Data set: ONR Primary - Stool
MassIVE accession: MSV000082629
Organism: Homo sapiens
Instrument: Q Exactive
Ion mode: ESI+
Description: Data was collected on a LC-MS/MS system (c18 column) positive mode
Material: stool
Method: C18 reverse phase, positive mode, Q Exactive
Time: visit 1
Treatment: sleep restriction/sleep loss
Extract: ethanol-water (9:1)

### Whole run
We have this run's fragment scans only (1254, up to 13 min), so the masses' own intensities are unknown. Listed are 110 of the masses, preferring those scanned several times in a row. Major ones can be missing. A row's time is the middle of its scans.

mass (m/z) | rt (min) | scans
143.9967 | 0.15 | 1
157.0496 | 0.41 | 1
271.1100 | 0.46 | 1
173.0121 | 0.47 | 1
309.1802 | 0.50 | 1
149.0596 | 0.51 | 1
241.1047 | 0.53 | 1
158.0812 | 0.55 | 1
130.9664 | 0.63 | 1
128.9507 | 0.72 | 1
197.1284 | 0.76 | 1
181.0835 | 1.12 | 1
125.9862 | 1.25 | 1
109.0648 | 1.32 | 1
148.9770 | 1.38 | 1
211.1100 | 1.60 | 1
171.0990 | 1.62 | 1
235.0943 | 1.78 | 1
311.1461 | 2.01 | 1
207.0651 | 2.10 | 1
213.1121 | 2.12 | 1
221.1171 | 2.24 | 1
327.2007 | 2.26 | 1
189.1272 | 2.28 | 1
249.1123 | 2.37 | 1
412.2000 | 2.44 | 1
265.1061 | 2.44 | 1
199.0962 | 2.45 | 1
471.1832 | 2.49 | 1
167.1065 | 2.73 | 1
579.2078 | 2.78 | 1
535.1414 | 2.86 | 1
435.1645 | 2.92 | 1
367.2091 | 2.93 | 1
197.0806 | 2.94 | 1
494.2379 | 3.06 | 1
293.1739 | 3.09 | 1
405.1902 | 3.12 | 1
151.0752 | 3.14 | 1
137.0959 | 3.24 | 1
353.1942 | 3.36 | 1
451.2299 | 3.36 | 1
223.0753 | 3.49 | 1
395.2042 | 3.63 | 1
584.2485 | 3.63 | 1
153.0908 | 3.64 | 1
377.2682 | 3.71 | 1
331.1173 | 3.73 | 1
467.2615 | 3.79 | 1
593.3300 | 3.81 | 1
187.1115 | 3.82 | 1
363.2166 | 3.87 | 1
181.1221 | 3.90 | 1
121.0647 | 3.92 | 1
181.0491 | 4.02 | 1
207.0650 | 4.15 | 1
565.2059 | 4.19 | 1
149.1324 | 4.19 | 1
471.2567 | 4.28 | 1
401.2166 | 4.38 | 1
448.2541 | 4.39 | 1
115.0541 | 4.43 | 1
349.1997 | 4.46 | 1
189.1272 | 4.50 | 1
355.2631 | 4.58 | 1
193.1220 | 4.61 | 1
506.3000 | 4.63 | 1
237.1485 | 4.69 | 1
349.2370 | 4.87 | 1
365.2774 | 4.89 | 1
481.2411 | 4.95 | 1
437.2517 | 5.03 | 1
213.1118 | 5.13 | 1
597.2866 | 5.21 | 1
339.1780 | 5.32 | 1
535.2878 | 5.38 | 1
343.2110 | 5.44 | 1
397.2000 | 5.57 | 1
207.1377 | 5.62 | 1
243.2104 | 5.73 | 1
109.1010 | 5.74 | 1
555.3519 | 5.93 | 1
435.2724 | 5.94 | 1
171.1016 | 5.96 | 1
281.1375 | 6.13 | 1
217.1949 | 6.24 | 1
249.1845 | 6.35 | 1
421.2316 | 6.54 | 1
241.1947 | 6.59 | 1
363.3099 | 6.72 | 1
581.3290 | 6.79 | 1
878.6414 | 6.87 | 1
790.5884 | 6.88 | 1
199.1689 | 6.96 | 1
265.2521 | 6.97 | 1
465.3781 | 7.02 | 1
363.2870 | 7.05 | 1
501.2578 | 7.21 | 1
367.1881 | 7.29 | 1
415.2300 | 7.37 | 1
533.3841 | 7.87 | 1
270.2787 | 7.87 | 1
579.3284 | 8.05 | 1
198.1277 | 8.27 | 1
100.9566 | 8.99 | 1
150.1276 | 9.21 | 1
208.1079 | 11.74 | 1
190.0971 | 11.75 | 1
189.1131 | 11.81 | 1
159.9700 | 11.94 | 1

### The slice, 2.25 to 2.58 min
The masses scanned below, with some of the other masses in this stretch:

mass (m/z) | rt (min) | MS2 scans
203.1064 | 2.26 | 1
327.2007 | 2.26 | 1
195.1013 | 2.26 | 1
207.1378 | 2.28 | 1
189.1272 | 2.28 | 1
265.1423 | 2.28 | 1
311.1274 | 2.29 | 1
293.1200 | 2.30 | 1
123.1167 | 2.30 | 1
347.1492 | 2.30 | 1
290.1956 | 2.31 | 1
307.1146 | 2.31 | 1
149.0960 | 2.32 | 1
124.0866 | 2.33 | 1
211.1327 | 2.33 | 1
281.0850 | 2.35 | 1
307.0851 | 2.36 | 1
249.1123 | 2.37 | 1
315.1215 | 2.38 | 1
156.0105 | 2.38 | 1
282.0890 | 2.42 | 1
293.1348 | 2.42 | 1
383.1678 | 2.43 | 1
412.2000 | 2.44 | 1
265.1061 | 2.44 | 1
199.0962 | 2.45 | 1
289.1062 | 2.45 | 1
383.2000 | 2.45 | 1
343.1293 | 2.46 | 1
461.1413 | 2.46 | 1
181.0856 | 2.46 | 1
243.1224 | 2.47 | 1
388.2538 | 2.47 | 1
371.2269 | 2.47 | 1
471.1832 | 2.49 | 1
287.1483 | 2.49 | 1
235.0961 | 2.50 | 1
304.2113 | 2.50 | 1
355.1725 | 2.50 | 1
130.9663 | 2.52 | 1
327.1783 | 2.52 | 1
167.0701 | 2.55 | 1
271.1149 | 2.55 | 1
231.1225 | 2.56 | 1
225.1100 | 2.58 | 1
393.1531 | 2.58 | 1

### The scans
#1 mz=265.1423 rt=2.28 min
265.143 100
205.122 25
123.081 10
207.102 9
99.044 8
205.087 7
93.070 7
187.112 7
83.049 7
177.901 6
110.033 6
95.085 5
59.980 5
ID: Ion formula probably C15H21O4+. Confidence 0.70.
Peaks: m/z 83.049 C5H7O+; m/z 93.070 C7H9+; m/z 95.085 C7H11+; m/z 99.044 C5H7O2+; m/z 123.081 C8H11O+; m/z 187.112 C13H15O+ (C2H6O3 lost); m/z 205.122 C13H17O2+ (C2H4O2 lost); m/z 207.102 C12H15O3+ (C3H6O lost); m/z 265.143 C15H21O4+ precursor

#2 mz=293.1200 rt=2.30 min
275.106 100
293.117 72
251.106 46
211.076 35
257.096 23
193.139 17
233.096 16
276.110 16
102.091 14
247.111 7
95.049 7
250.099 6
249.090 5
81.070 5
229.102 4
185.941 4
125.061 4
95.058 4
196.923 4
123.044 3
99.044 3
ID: Small ions: 95.049 C6H7O+, 81.070 C6H9+.

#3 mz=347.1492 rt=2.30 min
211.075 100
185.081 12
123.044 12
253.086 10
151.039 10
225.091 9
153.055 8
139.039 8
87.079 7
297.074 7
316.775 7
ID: Likely formula C19H22O6 ([M+H]+, ion C19H23O6+). Confidence 0.73.
Peaks: m/z 123.044 C7H7O2+; m/z 139.039 C7H7O3+; m/z 151.039 C8H7O3+; m/z 153.055 C8H9O3+; m/z 185.081 C9H13O4+; m/z 211.075 C14H11O2+; m/z 225.091 C15H13O2+; m/z 253.086 C16H13O3+
Ranked candidates for C19H22O6 [M+H]+: 48% Oc1ccc2cc1-c1cc(ccc1O)CC(O)C(O)CC(O)C(O)C2; 8% Oc1ccc2cc1-c1cc(ccc1O)CC(O)C(O)C(O)CC(O)C2; 44% not listed

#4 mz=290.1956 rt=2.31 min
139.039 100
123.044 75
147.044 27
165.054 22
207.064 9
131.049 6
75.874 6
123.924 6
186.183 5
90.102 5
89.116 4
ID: Ion formula C14H28NO5+; adduct and structure open. This scan alone may not settle the call. Confidence 0.91.
Peaks: m/z 123.044 C7H7O2+; m/z 131.049 C9H7O+; m/z 139.039 C7H7O3+; m/z 147.044 C9H7O2+

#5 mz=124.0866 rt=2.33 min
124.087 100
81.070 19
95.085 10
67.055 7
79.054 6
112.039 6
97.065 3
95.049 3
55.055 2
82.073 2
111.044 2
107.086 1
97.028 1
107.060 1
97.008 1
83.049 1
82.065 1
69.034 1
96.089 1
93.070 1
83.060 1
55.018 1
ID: Likely formula C6H9N3 ([M+H]+, ion C6H10N3+).

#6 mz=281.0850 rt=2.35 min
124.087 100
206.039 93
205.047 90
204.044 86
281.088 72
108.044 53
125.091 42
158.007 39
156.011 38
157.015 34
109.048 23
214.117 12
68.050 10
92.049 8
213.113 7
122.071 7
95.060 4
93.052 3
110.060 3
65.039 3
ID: Small ions: 124.087 C6H10N3+, 122.071 C6H8N3+, 68.050 C4H6N+.

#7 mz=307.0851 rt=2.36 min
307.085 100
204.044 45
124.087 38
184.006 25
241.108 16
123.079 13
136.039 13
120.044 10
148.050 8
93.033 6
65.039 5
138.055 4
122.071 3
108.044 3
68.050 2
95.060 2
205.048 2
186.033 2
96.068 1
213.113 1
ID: Likely Cc1cc(C)nc(NS(=O)(=O)c2ccc(NC=O)cc2)n1 (C13H14N4O3S, [M+H]+). Confidence 0.73. Likely class: Benzene and substituted derivatives.
Peaks: m/z 65.039 C5H5+; m/z 68.050 C4H6N+; m/z 93.033 C6H5O+; m/z 95.060 C5H7N2+; m/z 108.044 C6H6NO+; m/z 120.044 C7H6NO+ from *c1ccc(NC=O)cc1; m/z 122.071 C6H8N3+ from *Nc1nc(C)cc(C)n1; m/z 123.079 C6H9N3+•; m/z 124.087 C6H10N3+ from *Nc1nc(C)cc(C)n1; m/z 136.039 C7H6NO2+; m/z 138.055 C7H8NO2+; m/z 148.050 C7H6N3O+; m/z 184.006 C7H6NO3S+ from *S(=O)(=O)c1ccc(NC=O)cc1; m/z 204.044 C6H10N3O3S+; m/z 241.108 C13H13N4O+ (H2O2S lost); m/z 307.085 C13H15N4O3S+ precursor
Ranked candidates for C13H14N4O3S [M+H]+: 73% Cc1cc(C)nc(NS(=O)(=O)c2ccc(NC=O)cc2)n1; 27% not listed

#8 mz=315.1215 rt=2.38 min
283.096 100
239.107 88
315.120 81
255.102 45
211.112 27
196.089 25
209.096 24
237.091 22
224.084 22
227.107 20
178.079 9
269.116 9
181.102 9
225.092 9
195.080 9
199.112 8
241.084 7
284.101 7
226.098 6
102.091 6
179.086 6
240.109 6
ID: Formula candidates: C18H19O5+ 0.76. The first would be C18H18O5 as [M+H]+. Under C18H19O5+: fragments: 283.096 C17H15O4+, 269.116 C17H17O3+, 255.102 C16H15O3+, 239.107 C16H15O2+, 237.091 C16H13O2+, 227.107 C15H15O2+, 225.092 C15H13O2+, 211.112 C15H15O+, 209.096 C15H13O+, 199.112 C14H15O+, 195.080 C14H11O+, 181.102 C14H13+, 179.086 C14H11+. Neutral losses: CH4O to 283.096.

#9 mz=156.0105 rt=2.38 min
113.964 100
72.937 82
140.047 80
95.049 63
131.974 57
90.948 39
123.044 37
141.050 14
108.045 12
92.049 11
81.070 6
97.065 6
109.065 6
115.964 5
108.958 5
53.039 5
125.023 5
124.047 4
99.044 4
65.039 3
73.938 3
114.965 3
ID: Probably not a sample metabolite as such: iron adduct ion, FeC5H10NO+. Confidence 0.97.

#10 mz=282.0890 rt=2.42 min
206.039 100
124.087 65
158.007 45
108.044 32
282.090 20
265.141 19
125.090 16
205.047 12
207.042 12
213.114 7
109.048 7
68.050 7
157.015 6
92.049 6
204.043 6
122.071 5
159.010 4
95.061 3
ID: Small ions: 124.087 C6H10N3+, 108.044 C6H6NO+, 92.049 C6H6N+, 68.050 C4H6N+.

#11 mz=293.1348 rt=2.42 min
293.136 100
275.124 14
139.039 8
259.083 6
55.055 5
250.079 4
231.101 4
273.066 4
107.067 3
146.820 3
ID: Ion formula probably C14H22NaO5+. This scan alone may not settle the call. Confidence 0.78.
Peaks: m/z 55.055 C4H7+; m/z 139.039 C7H7O3+; m/z 275.124 C14H20NaO4+ (H2O lost); m/z 293.136 C14H22NaO5+ precursor

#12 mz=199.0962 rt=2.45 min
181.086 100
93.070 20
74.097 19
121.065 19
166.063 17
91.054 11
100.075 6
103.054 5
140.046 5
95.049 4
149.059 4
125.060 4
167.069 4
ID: Likely formula C10H14O4 ([M+H]+, ion C10H15O4+). Confidence 0.99. Likely class: Phenols.
Peaks: m/z 91.054 C7H7+; m/z 93.070 C7H9+; m/z 95.049 C6H7O+; m/z 103.054 C8H7+; m/z 121.065 C8H9O+ (C2H6O3 lost); m/z 149.059 C9H9O2+; m/z 166.063 C9H10O3+•; m/z 181.086 C10H13O3+ (H2O lost)

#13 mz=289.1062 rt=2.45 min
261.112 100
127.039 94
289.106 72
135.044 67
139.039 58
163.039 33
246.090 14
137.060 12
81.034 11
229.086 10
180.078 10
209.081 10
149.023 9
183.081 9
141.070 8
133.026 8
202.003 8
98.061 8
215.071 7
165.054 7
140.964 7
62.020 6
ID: Ion formula probably C16H17O5+. This ion alone may not settle the call. Confidence 0.52.
Peaks: m/z 81.034 C5H5O+; m/z 127.039 C6H7O3+; m/z 135.044 C8H7O2+; m/z 137.060 C8H9O2+; m/z 139.039 C7H7O3+; m/z 141.070 C11H9+; m/z 149.023 C8H5O3+; m/z 163.039 C9H7O3+; m/z 165.054 C9H9O3+; m/z 183.081 C13H11O+; m/z 209.081 C11H13O4+ (C5H4O lost); m/z 215.071 C13H11O3+ (C3H6O2 lost); m/z 229.086 C14H13O3+ (C2H4O2 lost); m/z 246.090 C14H14O4+•; m/z 261.112 C15H17O4+ (CO lost); m/z 289.106 C16H17O5+ precursor

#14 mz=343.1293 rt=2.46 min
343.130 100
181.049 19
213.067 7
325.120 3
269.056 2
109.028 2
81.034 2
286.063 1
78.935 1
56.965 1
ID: Formula candidates: C16H24O6P+ 0.75; C13H24N2NaO5S+ 0.10. The first would be C16H23O6P as [M+H]+. Under C16H24O6P+: fragments: 325.120 C16H22O5P+, 269.056 C12H14O5P+, 213.067 C10H14O3P+, 109.028 C6H5O2+, 81.034 C5H5O+.

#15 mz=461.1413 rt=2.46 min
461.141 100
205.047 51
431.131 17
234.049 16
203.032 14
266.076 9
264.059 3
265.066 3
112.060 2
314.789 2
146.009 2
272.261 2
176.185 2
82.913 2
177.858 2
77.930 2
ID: Likely formula C21H26O10 ([M+Na]+, ion C21H26NaO10+). Confidence 0.89.
Peaks: m/z 203.032 C9H8NaO4+; m/z 205.047 C9H10NaO4+; m/z 234.049 C10H11NaO5+•; m/z 266.076 C11H15NaO6+•; m/z 431.131 C20H24NaO9+ (CH2O lost); m/z 461.141 C21H26NaO10+ precursor
Ranked candidates for C21H26O10 [M+Na]+: 16% COc1cc(C(O)C(CO)Oc2c(OC)cc(C(=O)C(O)CO)cc2OC)ccc1O (in silico); 84% not listed

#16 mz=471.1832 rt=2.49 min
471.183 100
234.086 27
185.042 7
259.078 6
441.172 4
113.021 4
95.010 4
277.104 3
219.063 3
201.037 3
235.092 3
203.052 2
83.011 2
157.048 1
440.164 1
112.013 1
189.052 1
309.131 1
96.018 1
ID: Likely formula C20H32O11 ([M+Na]+, ion C20H32NaO11+). Confidence 1.00. Likely class: Benzene and substituted derivatives.
Peaks: m/z 83.011 C2H4NaO2+; m/z 95.010 C3H4NaO2+; m/z 113.021 C3H6NaO3+; m/z 157.048 C5H10NaO4+; m/z 185.042 C6H10NaO5+; m/z 189.052 C9H10NaO3+; m/z 201.037 C6H10NaO6+; m/z 203.052 C6H12NaO6+; m/z 219.063 C10H12NaO4+; m/z 234.086 C11H15NaO4+•; m/z 259.078 C9H16NaO7+; m/z 277.104 C13H18NaO5+; m/z 441.172 C19H30NaO10+ (CH2O lost); m/z 471.183 C20H32NaO11+ precursor
Ranked candidates for C20H32O11 [M+Na]+: 19% COc1cc(CCCO)cc(OC)c1OC(CO)COC1OC(CO)C(O)C(O)C1O (in silico); 13% COc1cc(OC(CO)COC2OC(CO)C(O)C(O)C2O)c(OC)cc1CCCO; 68% not listed

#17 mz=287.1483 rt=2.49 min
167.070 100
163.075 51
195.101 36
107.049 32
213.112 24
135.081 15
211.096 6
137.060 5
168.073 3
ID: [M+H]+ of C14H22O6; best candidate, uncertain: COc1cc(CCCO)cc(OC)c1OC(CO)CO. Confidence 0.67. Likely class: Benzene and substituted derivatives.
Peaks: m/z 107.049 C7H7O+; m/z 135.081 C9H11O+; m/z 137.060 C8H9O2+; m/z 167.070 C9H11O3+; m/z 195.101 C11H15O3+ (C3H8O3 lost); m/z 211.096 C11H15O4+ (C3H8O2 lost); m/z 213.112 C11H17O4+ (C3H6O2 lost)
Ranked candidates for C14H22O6 [M+H]+: 67% COc1cc(CCCO)cc(OC)c1OC(CO)CO; 33% not listed

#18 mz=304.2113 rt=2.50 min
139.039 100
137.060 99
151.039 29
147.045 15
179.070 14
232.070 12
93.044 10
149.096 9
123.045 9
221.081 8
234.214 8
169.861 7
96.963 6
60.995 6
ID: Small ions: 93.044 C5H5N2+.

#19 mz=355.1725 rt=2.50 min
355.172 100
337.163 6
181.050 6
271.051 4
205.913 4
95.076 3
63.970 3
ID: Ion formula probably C16H28NaO7+.

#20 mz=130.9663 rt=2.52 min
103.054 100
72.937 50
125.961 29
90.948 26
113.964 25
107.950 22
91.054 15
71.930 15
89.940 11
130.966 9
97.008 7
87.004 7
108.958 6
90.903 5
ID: Likely inorganic or metal-containing ion. Confidence 0.80.

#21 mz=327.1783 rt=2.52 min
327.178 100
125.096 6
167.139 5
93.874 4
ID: Ion formula probably C16H24N4NaO2+. Confidence 0.54.
Peaks: m/z 125.096 C8H13O+; m/z 327.178 C16H24N4NaO2+ precursor
Ranked candidates for C16H24N4O2 [M+Na]+: 36% Tracazolate, CCCCNc1c(C(=O)OCC)c(C)nc2c1cnn2CC; 64% not listed

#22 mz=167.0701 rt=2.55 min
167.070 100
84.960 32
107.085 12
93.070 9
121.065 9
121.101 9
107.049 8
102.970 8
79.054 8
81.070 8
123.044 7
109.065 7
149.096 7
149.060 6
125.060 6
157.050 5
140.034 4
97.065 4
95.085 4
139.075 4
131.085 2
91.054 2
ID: Ion formula C9H11O3+; adduct and structure open. Possibly formed in the source. Confidence 1.00.
Peaks: m/z 79.054 C6H7+ (C3H4O3 lost); m/z 81.070 C6H9+ (C3H2O3 lost); m/z 91.054 C7H7+ (C2H4O3 lost); m/z 93.070 C7H9+ (C2H2O3 lost); m/z 95.085 C7H11+ (C2O3 lost); m/z 97.065 C6H9O+ (C3H2O2 lost); m/z 107.049 C7H7O+ (C2H4O2 lost); m/z 109.065 C7H9O+ (C2H2O2 lost); m/z 121.065 C8H9O+ (CH2O2 lost); m/z 123.044 C7H7O2+ (C2H4O lost); m/z 125.060 C7H9O2+ (C2H2O lost); m/z 139.075 C8H11O2+ (CO lost); m/z 149.060 C9H9O2+ (H2O lost); m/z 167.070 C9H11O3+ precursor

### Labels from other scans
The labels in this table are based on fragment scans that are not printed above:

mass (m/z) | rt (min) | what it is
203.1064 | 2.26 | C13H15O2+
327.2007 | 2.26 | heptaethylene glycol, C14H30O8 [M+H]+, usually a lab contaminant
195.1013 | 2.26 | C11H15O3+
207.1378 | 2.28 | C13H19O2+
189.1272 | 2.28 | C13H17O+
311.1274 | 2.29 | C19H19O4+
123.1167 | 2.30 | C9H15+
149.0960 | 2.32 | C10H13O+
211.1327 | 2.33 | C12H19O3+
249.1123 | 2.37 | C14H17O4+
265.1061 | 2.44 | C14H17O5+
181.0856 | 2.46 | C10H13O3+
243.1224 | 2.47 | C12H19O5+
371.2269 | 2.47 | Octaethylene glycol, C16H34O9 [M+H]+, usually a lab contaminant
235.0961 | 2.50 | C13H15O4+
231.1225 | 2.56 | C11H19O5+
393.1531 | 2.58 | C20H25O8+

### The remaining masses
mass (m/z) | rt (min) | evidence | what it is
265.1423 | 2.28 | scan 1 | tentatively C15H21O4+
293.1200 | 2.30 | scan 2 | no label
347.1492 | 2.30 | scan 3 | probably C19H22O6 [M+H]+
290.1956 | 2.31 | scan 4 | probably C14H28NO5+
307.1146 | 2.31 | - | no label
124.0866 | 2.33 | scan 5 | probably C6H9N3 [M+H]+
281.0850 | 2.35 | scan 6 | no label
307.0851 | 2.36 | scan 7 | likely Cc1cc(C)nc(NS(=O)(=O)c2ccc(NC=O)cc2)n1, C13H14N4O3S [M+H]+
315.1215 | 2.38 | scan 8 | no label
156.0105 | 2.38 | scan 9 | probably an iron adduct ion
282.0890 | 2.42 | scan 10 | no label
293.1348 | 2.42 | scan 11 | tentatively C14H22NaO5+
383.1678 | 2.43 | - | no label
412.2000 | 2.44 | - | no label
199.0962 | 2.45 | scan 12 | probably C10H14O4 [M+H]+
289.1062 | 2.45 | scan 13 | tentatively C16H17O5+
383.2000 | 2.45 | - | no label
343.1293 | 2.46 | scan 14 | no label
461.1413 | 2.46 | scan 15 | probably C21H26O10 [M+Na]+
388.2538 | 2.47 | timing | probably [M+NH4]+ of the molecule that gives 371.2269 (Octaethylene glycol), usually a lab contaminant
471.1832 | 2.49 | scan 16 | probably C20H32O11 [M+Na]+
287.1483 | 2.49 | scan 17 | tentatively COc1cc(CCCO)cc(OC)c1OC(CO)CO, C14H22O6 [M+H]+
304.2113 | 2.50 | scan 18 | no label
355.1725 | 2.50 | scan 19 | tentatively C16H28NaO7+
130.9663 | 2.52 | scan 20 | probably an inorganic or metal-containing ion
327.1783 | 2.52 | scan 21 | tentatively C16H24N4NaO2+
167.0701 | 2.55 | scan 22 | C9H11O3+
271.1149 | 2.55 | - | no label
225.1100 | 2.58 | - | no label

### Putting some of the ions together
- At 2.47 min, 2 masses probably come from one molecule, Octaethylene glycol (C16H34O9), usually a lab contaminant: 371.2269 [M+H]+ and 388.2538 [M+NH4]+.